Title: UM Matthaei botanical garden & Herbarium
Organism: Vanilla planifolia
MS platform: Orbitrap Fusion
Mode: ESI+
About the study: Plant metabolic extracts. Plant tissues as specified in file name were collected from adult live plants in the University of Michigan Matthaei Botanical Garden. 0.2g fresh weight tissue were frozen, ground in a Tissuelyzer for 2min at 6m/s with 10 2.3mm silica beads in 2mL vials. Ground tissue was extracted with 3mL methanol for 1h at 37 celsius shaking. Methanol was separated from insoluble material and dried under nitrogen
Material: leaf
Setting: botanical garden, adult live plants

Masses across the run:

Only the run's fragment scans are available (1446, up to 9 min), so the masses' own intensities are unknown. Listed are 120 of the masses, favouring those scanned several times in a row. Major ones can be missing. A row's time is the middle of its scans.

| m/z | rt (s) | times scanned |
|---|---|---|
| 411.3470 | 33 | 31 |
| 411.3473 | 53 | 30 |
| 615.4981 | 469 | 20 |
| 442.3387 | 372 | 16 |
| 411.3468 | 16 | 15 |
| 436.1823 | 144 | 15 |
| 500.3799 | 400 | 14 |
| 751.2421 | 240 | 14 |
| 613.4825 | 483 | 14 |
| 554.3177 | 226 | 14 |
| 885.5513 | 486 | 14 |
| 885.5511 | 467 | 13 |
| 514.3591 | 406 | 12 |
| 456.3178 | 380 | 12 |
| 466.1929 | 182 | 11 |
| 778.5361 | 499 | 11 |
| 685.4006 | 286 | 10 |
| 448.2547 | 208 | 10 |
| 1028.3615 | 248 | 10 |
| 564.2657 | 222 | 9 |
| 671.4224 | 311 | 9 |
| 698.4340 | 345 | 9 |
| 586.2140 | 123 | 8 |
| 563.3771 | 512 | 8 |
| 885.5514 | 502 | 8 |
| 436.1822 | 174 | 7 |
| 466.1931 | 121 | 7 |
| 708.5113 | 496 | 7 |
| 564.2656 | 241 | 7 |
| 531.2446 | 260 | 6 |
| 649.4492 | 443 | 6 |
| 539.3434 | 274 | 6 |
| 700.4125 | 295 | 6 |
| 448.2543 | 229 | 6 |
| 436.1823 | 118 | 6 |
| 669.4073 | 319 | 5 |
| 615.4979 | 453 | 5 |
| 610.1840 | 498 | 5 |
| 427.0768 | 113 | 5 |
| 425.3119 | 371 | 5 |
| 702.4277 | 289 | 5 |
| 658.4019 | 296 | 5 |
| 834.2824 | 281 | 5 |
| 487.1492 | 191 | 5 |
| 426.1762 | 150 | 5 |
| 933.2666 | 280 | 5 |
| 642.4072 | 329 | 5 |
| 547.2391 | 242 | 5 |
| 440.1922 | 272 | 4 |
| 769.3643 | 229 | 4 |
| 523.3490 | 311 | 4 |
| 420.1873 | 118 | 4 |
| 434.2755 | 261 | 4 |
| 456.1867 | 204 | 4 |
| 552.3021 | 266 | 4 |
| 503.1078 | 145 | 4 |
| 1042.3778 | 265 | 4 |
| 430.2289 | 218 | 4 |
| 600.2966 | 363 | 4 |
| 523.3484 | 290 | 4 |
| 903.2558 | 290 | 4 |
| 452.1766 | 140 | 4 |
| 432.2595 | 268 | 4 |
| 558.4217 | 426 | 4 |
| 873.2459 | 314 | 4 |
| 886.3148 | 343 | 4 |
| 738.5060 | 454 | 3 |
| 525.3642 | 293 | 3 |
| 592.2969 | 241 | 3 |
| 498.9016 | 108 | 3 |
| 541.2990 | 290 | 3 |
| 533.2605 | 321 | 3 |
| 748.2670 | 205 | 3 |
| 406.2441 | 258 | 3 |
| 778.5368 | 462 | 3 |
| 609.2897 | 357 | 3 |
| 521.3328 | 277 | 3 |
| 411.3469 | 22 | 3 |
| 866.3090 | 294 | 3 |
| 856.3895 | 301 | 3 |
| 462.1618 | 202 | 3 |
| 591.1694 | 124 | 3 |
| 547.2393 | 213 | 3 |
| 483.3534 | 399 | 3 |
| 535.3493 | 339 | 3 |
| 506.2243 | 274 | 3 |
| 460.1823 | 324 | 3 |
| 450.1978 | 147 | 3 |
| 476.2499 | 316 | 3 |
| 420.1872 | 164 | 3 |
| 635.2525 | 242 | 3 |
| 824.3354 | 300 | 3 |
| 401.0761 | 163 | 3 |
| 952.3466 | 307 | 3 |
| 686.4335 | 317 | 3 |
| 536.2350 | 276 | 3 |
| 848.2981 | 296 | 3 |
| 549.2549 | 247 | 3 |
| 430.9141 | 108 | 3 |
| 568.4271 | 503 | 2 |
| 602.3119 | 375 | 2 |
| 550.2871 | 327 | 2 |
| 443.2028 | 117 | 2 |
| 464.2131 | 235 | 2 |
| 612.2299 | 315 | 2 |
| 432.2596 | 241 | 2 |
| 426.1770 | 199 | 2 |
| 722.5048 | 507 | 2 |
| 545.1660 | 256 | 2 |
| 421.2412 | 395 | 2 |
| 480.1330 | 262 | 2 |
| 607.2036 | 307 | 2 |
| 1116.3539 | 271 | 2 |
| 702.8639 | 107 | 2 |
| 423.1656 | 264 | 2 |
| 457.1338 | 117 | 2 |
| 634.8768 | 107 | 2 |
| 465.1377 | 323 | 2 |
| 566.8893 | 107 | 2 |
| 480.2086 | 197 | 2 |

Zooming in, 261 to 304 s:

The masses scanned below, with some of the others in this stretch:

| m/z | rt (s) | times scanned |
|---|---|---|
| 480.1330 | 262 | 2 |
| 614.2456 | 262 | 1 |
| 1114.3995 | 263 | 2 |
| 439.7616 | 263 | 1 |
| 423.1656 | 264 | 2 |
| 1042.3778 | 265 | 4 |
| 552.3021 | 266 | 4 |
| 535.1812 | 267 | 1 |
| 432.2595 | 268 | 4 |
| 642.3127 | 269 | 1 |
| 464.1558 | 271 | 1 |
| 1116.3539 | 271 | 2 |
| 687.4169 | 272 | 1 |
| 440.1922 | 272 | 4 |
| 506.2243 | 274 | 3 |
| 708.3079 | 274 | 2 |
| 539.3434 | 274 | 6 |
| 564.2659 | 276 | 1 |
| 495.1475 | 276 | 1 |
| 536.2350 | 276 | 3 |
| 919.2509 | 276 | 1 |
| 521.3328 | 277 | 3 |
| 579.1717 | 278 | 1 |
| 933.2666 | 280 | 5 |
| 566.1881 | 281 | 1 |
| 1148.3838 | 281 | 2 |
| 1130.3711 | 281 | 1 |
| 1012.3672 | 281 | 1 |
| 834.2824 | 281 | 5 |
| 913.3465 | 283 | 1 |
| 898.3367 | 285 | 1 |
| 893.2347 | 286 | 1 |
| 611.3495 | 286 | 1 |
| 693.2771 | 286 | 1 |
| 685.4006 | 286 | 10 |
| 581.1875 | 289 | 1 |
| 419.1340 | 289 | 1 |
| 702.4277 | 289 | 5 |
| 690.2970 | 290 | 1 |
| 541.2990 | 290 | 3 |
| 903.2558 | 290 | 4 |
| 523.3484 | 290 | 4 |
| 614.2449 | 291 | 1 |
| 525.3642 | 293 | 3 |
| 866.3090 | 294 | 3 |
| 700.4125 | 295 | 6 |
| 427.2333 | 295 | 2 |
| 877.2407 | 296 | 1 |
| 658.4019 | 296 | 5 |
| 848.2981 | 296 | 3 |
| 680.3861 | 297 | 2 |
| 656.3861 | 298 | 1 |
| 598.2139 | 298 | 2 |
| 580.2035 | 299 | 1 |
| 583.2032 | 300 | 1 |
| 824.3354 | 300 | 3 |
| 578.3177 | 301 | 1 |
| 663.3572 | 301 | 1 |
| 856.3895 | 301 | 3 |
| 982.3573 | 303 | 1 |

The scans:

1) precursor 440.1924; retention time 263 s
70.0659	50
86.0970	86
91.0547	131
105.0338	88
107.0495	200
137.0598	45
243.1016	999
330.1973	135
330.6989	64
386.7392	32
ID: Ion C21H30NO9+, likely [M+NH4]+ of C21H26O9; structure open. Confidence 0.86.
Peak formulas, by exact mass: 243.1016 = C15H15O3+ | 137.0598 = C8H9O2+ | 107.0495 = C7H7O+ | 105.0338 = C7H5O+ | 91.0547 = C7H7+

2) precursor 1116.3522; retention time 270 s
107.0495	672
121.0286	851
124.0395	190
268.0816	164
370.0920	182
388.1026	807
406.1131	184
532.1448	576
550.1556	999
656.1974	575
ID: By mass alone: 124.0395 C6H6NO2+, 107.0495 C7H7O+. No formula scored well. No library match.

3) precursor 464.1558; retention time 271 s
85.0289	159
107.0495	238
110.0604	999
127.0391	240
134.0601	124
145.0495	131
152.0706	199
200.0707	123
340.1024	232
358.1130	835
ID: Ion C22H26NO10+, likely [M+H]+ of C22H25NO10; structure open. Confidence 0.79.
Peak formulas, by exact mass: 358.1130 = C15H20NO9+ | 340.1024 = C15H18NO8+ | 200.0707 = C12H10NO2+ | 152.0706 = C8H10NO2+ | 145.0495 = C6H9O4+ | 134.0601 = C8H8NO+ | 127.0391 = C6H7O3+ | 110.0604 = C6H8NO+ | 107.0495 = C7H7O+ | 85.0289 = C4H5O2+

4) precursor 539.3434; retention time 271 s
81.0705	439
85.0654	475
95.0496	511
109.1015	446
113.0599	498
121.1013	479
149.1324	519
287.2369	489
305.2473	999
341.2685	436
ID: Best ion formula, uncertain: C26H51O11+. This ion alone may not settle the call. Confidence 0.68.
Peak formulas, by exact mass: 341.2685 = C20H37O4+ | 287.2369 = C20H31O+ | 149.1324 = C11H17+ | 121.1013 = C9H13+ | 113.0599 = C6H9O2+ | 109.1015 = C8H13+ | 95.0496 = C6H7O+ | 85.0654 = C5H9O+ | 81.0705 = C6H9+

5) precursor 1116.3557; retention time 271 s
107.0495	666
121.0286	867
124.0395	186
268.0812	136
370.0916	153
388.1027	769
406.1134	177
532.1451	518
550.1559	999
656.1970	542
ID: By mass alone: 124.0395 C6H6NO2+, 107.0495 C7H7O+. No formula scored well. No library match.

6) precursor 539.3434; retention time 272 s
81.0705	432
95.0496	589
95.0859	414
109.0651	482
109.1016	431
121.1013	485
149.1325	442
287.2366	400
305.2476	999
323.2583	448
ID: Best ion formula, uncertain: C26H51O11+. This ion alone may not settle the call. Confidence 0.66.
Peak formulas, by exact mass: 287.2366 = C20H31O+ | 149.1325 = C11H17+ | 121.1013 = C9H13+ | 109.1016 = C8H13+ | 109.0651 = C7H9O+ | 95.0859 = C7H11+ | 95.0496 = C6H7O+ | 81.0705 = C6H9+

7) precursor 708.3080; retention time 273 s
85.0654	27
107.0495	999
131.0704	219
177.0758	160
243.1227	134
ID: Ion C31H50NO17+, likely [M+NH4]+ of C31H46O17; structure open. Confidence 0.97.
Peak formulas, by exact mass: 243.1227 = C12H19O5+ | 177.0758 = C7H13O5+ | 131.0704 = C6H11O3+ | 107.0495 = C7H7O+

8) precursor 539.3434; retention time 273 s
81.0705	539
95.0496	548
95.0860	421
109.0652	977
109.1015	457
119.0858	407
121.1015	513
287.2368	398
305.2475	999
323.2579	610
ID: Best ion formula, uncertain: C26H51O11+. This ion alone may not settle the call. Confidence 0.69.
Peak formulas, by exact mass: 287.2368 = C20H31O+ | 121.1015 = C9H13+ | 119.0858 = C9H11+ | 109.1015 = C8H13+ | 109.0652 = C7H9O+ | 95.0860 = C7H11+ | 95.0496 = C6H7O+ | 81.0705 = C6H9+

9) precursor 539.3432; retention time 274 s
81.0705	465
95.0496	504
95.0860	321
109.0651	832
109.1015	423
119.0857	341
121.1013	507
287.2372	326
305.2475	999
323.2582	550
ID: Best ion formula, uncertain: C26H51O11+. This ion alone may not settle the call. Confidence 0.72.
Peak formulas, by exact mass: 287.2372 = C20H31O+ | 121.1013 = C9H13+ | 119.0857 = C9H11+ | 109.1015 = C8H13+ | 109.0651 = C7H9O+ | 95.0860 = C7H11+ | 95.0496 = C6H7O+ | 81.0705 = C6H9+

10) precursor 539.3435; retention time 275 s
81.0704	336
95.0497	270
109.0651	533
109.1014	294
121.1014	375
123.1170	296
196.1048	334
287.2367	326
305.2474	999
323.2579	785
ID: Best ion formula, uncertain: C26H51O11+. This ion alone may not settle the call. Confidence 0.63.
Peak formulas, by exact mass: 287.2367 = C20H31O+ | 123.1170 = C9H15+ | 121.1014 = C9H13+ | 109.1014 = C8H13+ | 109.0651 = C7H9O+ | 95.0497 = C6H7O+ | 81.0704 = C6H9+

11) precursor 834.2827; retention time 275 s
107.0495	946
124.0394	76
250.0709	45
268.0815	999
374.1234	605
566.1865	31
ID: Best ion formula, uncertain: C37H49NNaO19+. This ion alone may not settle the call. Confidence 0.55.
Peak formulas, by exact mass: 268.0815 = C12H14NO6+ | 250.0709 = C12H12NO5+ | 124.0394 = C6H6NO2+ | 107.0495 = C7H7O+

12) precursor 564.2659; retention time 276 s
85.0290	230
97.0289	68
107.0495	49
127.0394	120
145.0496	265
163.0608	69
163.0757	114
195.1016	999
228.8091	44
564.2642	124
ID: Ion C25H42NO13+, likely [M+NH4]+ of C25H38O13; structure open. Confidence 0.88.
Peak formulas, by exact mass: 564.2642 = precursor | 195.1016 = C11H15O3+ | 163.0757 = C10H11O2+ | 163.0608 = C6H11O5+ | 145.0496 = C6H9O4+ | 127.0394 = C6H7O3+ | 107.0495 = C7H7O+ | 97.0289 = C5H5O2+ | 85.0290 = C4H5O2+

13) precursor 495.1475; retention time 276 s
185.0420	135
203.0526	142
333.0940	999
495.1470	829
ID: Ion C21H28NaO12+, likely [M+Na]+ of C21H28O12; structure open. Confidence 0.81.
Peak formulas, by exact mass: 495.1470 = precursor | 333.0940 = C15H18NaO7+ | 203.0526 = C6H12NaO6+ | 185.0420 = C6H10NaO5+
Ranked candidates for C21H28O12 [M+Na]+: Sibirioside A, O=C(C=Cc1ccccc1)OCC1OC(OC2(CO)OC(CO)C(O)C2O)C(O)C(O)C1O (8%) | O=C(C=Cc1ccccc1)OC1C(CO)OC(CO)(OC2OC(CO)C(O)C(O)C2O)C1O (6%) | other (86%)

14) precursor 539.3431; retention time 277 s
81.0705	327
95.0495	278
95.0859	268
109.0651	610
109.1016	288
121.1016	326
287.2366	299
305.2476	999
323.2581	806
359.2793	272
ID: Best ion formula, uncertain: C26H51O11+. This ion alone may not settle the call. Confidence 0.72.
Peak formulas, by exact mass: 359.2793 = C20H39O5+ | 287.2366 = C20H31O+ | 121.1016 = C9H13+ | 109.1016 = C8H13+ | 109.0651 = C7H9O+ | 95.0859 = C7H11+ | 95.0495 = C6H7O+ | 81.0705 = C6H9+

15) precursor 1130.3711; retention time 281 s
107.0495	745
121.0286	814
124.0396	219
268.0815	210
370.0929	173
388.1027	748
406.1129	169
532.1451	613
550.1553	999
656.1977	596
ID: By mass alone: 124.0396 C6H6NO2+, 107.0495 C7H7O+. No formula scored well. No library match.

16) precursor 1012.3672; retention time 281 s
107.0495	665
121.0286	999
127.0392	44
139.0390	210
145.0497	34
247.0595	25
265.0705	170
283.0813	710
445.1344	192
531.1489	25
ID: By mass alone: 139.0390 C7H7O3+, 107.0495 C7H7O+. No formula scored well. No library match.

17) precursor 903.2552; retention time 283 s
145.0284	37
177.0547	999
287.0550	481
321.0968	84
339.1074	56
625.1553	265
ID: Ion C42H47O22+, likely [M+H]+ of C42H46O22; structure open. Confidence 0.98. Class: Flavonoids.
Peak formulas, by exact mass: 625.1553 = C31H29O14+ | 339.1074 = C16H19O8+ | 321.0968 = C16H17O7+ | 287.0550 = C15H11O6+ | 177.0547 = C10H9O3+
Ranked candidates for C42H46O22 [M+H]+: COc1cc(C=CC(=O)OCC2OC(Oc3cc(O)c4c(=O)c(OC5OCC(O)C(O)C5OC5OC(C)C(O)C(O)C5O)c(-c5ccc(O)cc5)oc4c3)C(O)C(O)C2O)ccc1O (in silico) (15%) | other (85%)

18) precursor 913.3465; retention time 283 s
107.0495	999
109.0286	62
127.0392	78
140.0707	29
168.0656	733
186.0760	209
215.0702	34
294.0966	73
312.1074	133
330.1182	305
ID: By mass alone: 127.0392 C6H7O3+, 109.0286 C6H5O2+, 107.0495 C7H7O+. No formula scored well. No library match.

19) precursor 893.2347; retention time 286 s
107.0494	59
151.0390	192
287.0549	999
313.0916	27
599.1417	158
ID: Best ion formula, uncertain: C40H45O23+. Confidence 0.52.
Peak formulas, by exact mass: 599.1417 = C29H27O14+ | 287.0549 = C15H11O6+ | 151.0390 = C8H7O3+ | 107.0494 = C7H7O+

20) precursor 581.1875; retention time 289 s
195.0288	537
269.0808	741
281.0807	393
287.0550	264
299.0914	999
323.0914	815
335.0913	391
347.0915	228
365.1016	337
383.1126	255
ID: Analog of Anomaloflavone (COc1ccc(-c2cc(=O)c3c(O)c(C4OC(CO)C(O)C(OC5OC(CO)C(O)C(O)C5O)C4O)c(O)cc3o2)cc1); mass difference -27.9949, -CO. Ion C27H33O14+, neutral C27H32O14. Treat the relationship as a lead only.
Peak formulas, by exact mass: 383.1126 = C21H19O7+ | 323.0914 = C19H15O5+ | 299.0914 = C17H15O5+ | 281.0807 = C17H13O4+ | 269.0808 = C16H13O4+

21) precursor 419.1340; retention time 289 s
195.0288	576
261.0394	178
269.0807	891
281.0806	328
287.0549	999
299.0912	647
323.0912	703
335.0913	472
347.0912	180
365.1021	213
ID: Ion C21H23O9+, likely [M+H]+ of C21H22O9; structure open. Confidence 0.98.
Peak formulas, by exact mass: 365.1021 = C21H17O6+ | 347.0912 = C21H15O5+ | 335.0913 = C20H15O5+ | 323.0912 = C19H15O5+ | 299.0912 = C17H15O5+ | 287.0549 = C15H11O6+ | 281.0806 = C17H13O4+ | 269.0807 = C16H13O4+ | 261.0394 = C13H9O6+ | 195.0288 = C9H7O5+
Ranked candidates for C21H22O9 [M+H]+: O=C1CC(c2ccccc2)Oc2cc(O)c(C3OC(CO)C(O)C(O)C3O)c(O)c21 (in silico) (18%) | O=C1CC(c2ccccc2)Oc2c1c(O)cc(O)c2C1OC(CO)C(O)C(O)C1O (3%) | other (79%)

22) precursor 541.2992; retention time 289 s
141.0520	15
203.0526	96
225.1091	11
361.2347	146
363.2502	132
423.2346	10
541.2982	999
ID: Ion C26H46NaO10+, likely [M+Na]+ of C26H46O10; structure open. Confidence 0.78.
Peak formulas, by exact mass: 541.2982 = precursor | 423.2346 = C21H36NaO7+ | 363.2502 = C20H36NaO4+ | 361.2347 = C20H34NaO4+ | 225.1091 = C10H18NaO4+ | 203.0526 = C6H12NaO6+ | 141.0520 = C5H10NaO3+

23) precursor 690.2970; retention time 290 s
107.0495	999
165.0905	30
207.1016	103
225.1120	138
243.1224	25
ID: C31H48NO16+ fits the precursor's mass; [M+NH4]+ of C31H44O16. Structure not assigned.
Peak formulas, by exact mass: 225.1120 = C12H17O4+ | 207.1016 = C12H15O3+ | 107.0495 = C7H7O+

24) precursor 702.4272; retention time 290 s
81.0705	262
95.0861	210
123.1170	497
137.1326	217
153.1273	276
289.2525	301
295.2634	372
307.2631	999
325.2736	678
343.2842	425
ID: Best ion formula, uncertain: C32H64NO15+. This ion alone may not settle the call. Confidence 0.56.
Peak formulas, by exact mass: 343.2842 = C20H39O4+ | 325.2736 = C20H37O3+ | 307.2631 = C20H35O2+ | 295.2634 = C19H35O2+ | 289.2525 = C20H33O+ | 153.1273 = C10H17O+ | 137.1326 = C10H17+ | 123.1170 = C9H15+ | 95.0861 = C7H11+ | 81.0705 = C6H9+

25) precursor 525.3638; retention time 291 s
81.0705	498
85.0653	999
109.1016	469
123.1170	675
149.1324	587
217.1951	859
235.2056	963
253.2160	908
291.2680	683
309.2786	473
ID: Best ion formula, uncertain: C26H53O10+. This scan alone may not settle the call. Confidence 0.61.
Peak formulas, by exact mass: 253.2160 = C16H29O2+ | 235.2056 = C16H27O+ | 217.1951 = C16H25+ | 149.1324 = C11H17+ | 123.1170 = C9H15+ | 109.1016 = C8H13+ | 85.0653 = C5H9O+ | 81.0705 = C6H9+

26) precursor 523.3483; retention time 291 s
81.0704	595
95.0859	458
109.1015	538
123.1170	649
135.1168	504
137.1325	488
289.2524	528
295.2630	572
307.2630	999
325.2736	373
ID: By mass alone: 137.1325 C10H17+, 135.1168 C10H15+, 123.1170 C9H15+, 109.1015 C8H13+, 95.0859 C7H11+, 81.0704 C6H9+. Tentative formulas, best first: C27H47N4O6+, score 0.19. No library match.

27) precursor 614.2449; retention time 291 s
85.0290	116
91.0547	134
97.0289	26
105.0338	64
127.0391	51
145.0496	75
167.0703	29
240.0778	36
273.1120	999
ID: Ion C28H40NO14+, likely [M+NH4]+ of C28H36O14; structure open. Confidence 0.92.
Peak formulas, by exact mass: 273.1120 = C16H17O4+ | 145.0496 = C6H9O4+ | 127.0391 = C6H7O3+ | 105.0338 = C7H5O+ | 91.0547 = C7H7+ | 85.0290 = C4H5O2+

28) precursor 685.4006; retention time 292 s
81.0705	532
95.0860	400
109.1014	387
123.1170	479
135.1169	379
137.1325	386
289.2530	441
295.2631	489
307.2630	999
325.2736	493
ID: Ion C32H61O15+, likely [M+H]+ of C32H60O15; structure open. Confidence 0.74.
Peak formulas, by exact mass: 325.2736 = C20H37O3+ | 307.2630 = C20H35O2+ | 295.2631 = C19H35O2+ | 289.2530 = C20H33O+ | 137.1325 = C10H17+ | 135.1169 = C10H15+ | 123.1170 = C9H15+ | 109.1014 = C8H13+ | 95.0860 = C7H11+ | 81.0705 = C6H9+

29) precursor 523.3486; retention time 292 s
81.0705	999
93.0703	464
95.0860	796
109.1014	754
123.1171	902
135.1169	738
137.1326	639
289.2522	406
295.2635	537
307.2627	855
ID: By mass alone: 137.1326 C10H17+, 135.1169 C10H15+, 123.1171 C9H15+, 109.1014 C8H13+, 95.0860 C7H11+, 93.0703 C7H9+, 81.0705 C6H9+. Tentative formulas, best first: C27H47N4O6+, score 0.20. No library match.

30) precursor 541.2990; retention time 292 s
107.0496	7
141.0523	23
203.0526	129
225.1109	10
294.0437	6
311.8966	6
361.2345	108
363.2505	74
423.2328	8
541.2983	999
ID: Ion C26H46NaO10+, likely [M+Na]+ of C26H46O10; structure open. Confidence 0.75.
Peak formulas, by exact mass: 541.2983 = precursor | 363.2505 = C20H36NaO4+ | 361.2345 = C20H34NaO4+ | 225.1109 = C10H18NaO4+ | 203.0526 = C6H12NaO6+ | 141.0523 = C5H10NaO3+ | 107.0496 = C7H7O+

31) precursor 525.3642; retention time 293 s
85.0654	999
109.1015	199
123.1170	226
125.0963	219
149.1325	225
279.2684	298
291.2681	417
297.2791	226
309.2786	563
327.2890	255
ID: Ion C26H53O10+, likely [M+H]+ of C26H52O10; structure open. This scan alone may not settle the call. Confidence 0.77.
Peak formulas, by exact mass: 327.2890 = C20H39O3+ | 297.2791 = C19H37O2+ | 279.2684 = C19H35O+ | 149.1325 = C11H17+ | 125.0963 = C8H13O+ | 123.1170 = C9H15+ | 109.1015 = C8H13+ | 85.0654 = C5H9O+

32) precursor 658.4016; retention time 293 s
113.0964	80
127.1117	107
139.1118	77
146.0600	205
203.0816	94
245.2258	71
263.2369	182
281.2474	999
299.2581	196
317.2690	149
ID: The ion is C30H60NO14+. Confidence 0.97.
Peak formulas, by exact mass: 317.2690 = C18H37O4+ | 299.2581 = C18H35O3+ | 281.2474 = C18H33O2+ | 263.2369 = C18H31O+ | 245.2258 = C18H29+ | 139.1118 = C9H15O+ | 127.1117 = C8H15O+ | 113.0964 = C7H13O+

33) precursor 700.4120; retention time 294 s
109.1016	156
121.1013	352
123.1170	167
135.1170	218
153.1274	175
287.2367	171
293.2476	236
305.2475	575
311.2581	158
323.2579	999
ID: Ion C32H62NO15+, likely [M+NH4]+ of C32H58O15; structure open. Confidence 0.95.
Peak formulas, by exact mass: 323.2579 = C20H35O3+ | 311.2581 = C19H35O3+ | 305.2475 = C20H33O2+ | 293.2476 = C19H33O2+ | 287.2367 = C20H31O+ | 153.1274 = C10H17O+ | 135.1170 = C10H15+ | 123.1170 = C9H15+ | 121.1013 = C9H13+ | 109.1016 = C8H13+

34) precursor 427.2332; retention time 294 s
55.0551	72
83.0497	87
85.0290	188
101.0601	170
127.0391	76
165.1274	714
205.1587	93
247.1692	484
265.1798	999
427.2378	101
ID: Ion C22H35O8+, likely [M+H]+ of C22H34O8; structure open. Confidence 0.74.
Peak formulas, by exact mass: 427.2378 = precursor | 265.1798 = C16H25O3+ | 247.1692 = C16H23O2+ | 205.1587 = C14H21O+ | 165.1274 = C11H17O+ | 127.0391 = C6H7O3+ | 101.0601 = C5H9O2+ | 85.0290 = C4H5O2+ | 83.0497 = C5H7O+ | 55.0551 = C4H7+

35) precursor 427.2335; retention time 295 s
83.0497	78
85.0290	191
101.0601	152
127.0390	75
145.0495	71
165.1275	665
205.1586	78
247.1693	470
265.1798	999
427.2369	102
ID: Ion C22H35O8+, likely [M+H]+ of C22H34O8; structure open. Confidence 0.74.
Peak formulas, by exact mass: 427.2369 = precursor | 265.1798 = C16H25O3+ | 247.1693 = C16H23O2+ | 205.1586 = C14H21O+ | 165.1275 = C11H17O+ | 145.0495 = C6H9O4+ | 127.0390 = C6H7O3+ | 101.0601 = C5H9O2+ | 85.0290 = C4H5O2+ | 83.0497 = C5H7O+

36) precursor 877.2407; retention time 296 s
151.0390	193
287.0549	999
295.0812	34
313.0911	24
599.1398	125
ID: The ion is C40H45O22+. Confidence 0.97.
Peak formulas, by exact mass: 599.1398 = C29H27O14+ | 287.0549 = C15H11O6+ | 151.0390 = C8H7O3+

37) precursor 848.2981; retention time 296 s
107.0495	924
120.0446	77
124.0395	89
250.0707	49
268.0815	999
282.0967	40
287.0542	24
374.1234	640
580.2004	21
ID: Best ion formula, uncertain: C38H51NNaO19+. This ion alone may not settle the call. Confidence 0.58.
Peak formulas, by exact mass: 282.0967 = C13H16NO6+ | 268.0815 = C12H14NO6+ | 250.0707 = C12H12NO5+ | 124.0395 = C6H6NO2+ | 120.0446 = C7H6NO+ | 107.0495 = C7H7O+

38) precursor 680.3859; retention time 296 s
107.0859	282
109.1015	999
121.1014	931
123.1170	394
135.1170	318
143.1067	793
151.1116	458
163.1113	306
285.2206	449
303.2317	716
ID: Ion C32H58NO14+, likely [M+NH4]+ of C32H54O14; structure open. Confidence 0.98.
Peak formulas, by exact mass: 303.2317 = C20H31O2+ | 285.2206 = C20H29O+ | 163.1113 = C11H15O+ | 151.1116 = C10H15O+ | 143.1067 = C8H15O2+ | 135.1170 = C10H15+ | 123.1170 = C9H15+ | 121.1014 = C9H13+ | 109.1015 = C8H13+ | 107.0859 = C8H11+

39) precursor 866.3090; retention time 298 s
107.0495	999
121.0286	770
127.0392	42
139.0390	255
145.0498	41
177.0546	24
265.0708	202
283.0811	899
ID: Best ion formula, uncertain: C40H52NO20+. This ion alone may not settle the call. Confidence 0.66.
Peak formulas, by exact mass: 283.0811 = C13H15O7+ | 265.0708 = C13H13O6+ | 145.0498 = C6H9O4+ | 139.0390 = C7H7O3+ | 127.0392 = C6H7O3+ | 121.0286 = C7H5O2+ | 107.0495 = C7H7O+

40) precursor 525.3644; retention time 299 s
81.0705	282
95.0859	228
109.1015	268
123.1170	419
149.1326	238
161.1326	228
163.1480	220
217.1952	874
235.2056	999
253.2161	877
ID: By mass alone: 163.1480 C12H19+, 161.1326 C12H17+, 149.1326 C11H17+, 123.1170 C9H15+, 109.1015 C8H13+, 95.0859 C7H11+, 81.0705 C6H9+. Tentative formulas, best first: C26H53O10+, score 0.48; C27H49N4O6+, score 0.22. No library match.

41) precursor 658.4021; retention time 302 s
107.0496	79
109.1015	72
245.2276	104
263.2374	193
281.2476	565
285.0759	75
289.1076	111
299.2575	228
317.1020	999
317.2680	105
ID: Ion C30H60NO14+, likely [M+NH4]+ of C30H56O14; structure open. This scan alone may not settle the call. Confidence 0.90.
Peak formulas, by exact mass: 317.2680 = C18H37O4+ | 317.1020 = C17H17O6+ | 299.2575 = C18H35O3+ | 289.1076 = C16H17O5+ | 285.0759 = C16H13O5+ | 281.2476 = C18H33O2+ | 263.2374 = C18H31O+ | 245.2276 = C18H29+ | 109.1015 = C8H13+ | 107.0496 = C7H7O+

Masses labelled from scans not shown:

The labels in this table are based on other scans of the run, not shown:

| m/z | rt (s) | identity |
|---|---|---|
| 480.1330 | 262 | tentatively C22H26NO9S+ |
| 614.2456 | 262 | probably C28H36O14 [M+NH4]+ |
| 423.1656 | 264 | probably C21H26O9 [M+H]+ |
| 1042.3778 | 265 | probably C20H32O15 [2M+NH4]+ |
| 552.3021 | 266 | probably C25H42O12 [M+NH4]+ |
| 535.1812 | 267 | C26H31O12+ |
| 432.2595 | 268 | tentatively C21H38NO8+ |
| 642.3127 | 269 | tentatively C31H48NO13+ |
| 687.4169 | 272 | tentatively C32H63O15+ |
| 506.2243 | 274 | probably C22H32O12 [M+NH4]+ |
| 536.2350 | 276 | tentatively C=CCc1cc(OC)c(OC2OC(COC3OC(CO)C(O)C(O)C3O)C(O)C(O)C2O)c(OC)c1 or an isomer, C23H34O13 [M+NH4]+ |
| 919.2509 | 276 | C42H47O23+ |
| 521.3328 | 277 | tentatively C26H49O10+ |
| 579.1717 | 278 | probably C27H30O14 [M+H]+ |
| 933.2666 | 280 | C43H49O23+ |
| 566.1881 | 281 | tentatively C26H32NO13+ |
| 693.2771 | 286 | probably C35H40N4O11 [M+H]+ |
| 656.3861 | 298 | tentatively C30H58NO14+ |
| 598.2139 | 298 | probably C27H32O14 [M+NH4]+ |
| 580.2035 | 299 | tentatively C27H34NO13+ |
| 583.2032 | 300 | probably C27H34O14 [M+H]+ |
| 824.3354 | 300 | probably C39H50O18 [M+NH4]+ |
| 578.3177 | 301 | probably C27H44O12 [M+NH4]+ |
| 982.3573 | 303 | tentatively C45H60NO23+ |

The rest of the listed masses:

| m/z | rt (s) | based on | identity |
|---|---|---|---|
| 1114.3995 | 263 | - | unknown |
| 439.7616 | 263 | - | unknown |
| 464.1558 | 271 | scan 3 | probably C22H25NO10 [M+H]+ |
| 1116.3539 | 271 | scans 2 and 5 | unknown |
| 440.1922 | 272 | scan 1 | probably C21H26O9 [M+NH4]+ |
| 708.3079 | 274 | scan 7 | probably C31H46O17 [M+NH4]+ |
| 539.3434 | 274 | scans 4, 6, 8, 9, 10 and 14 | tentatively C26H51O11+ |
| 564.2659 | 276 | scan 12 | probably C25H38O13 [M+NH4]+ |
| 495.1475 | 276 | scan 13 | probably C21H28O12 [M+Na]+ |
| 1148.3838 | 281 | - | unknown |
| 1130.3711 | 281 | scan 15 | unknown |
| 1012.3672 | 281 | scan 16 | unknown |
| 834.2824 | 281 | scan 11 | tentatively C37H49NNaO19+ |
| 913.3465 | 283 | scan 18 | unknown |
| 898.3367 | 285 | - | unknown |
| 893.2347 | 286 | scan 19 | tentatively C40H45O23+ |
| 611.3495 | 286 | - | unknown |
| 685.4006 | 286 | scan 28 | probably C32H60O15 [M+H]+ |
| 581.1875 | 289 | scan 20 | C27H33O14+ |
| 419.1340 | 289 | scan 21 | probably C21H22O9 [M+H]+ |
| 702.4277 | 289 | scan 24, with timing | probably [M+NH4]+ of the molecule that gives 685.4006 (C32H60O15) |
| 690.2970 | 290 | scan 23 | probably C31H44O16 [M+NH4]+ |
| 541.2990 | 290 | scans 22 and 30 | probably C26H46O10 [M+Na]+ |
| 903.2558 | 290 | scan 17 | probably C42H46O22 [M+H]+ |
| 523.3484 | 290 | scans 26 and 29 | unknown |
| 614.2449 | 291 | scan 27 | probably C28H36O14 [M+NH4]+ |
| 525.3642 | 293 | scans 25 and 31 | probably C26H52O10 [M+H]+ |
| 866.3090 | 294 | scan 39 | tentatively C40H52NO20+ |
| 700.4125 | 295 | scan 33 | probably C32H58O15 [M+NH4]+ |
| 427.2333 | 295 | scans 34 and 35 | probably C22H34O8 [M+H]+ |
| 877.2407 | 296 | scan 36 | C40H45O22+ |
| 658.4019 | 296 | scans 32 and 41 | probably C30H56O14 [M+NH4]+ |
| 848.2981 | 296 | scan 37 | tentatively C38H51NNaO19+ |
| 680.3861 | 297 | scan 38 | probably C32H54O14 [M+NH4]+ |
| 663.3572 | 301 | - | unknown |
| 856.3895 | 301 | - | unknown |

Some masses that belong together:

- At 286 s, 2 masses probably come from one molecule, C32H60O15: 685.4006 [M+H]+ and 702.4277 [M+NH4]+.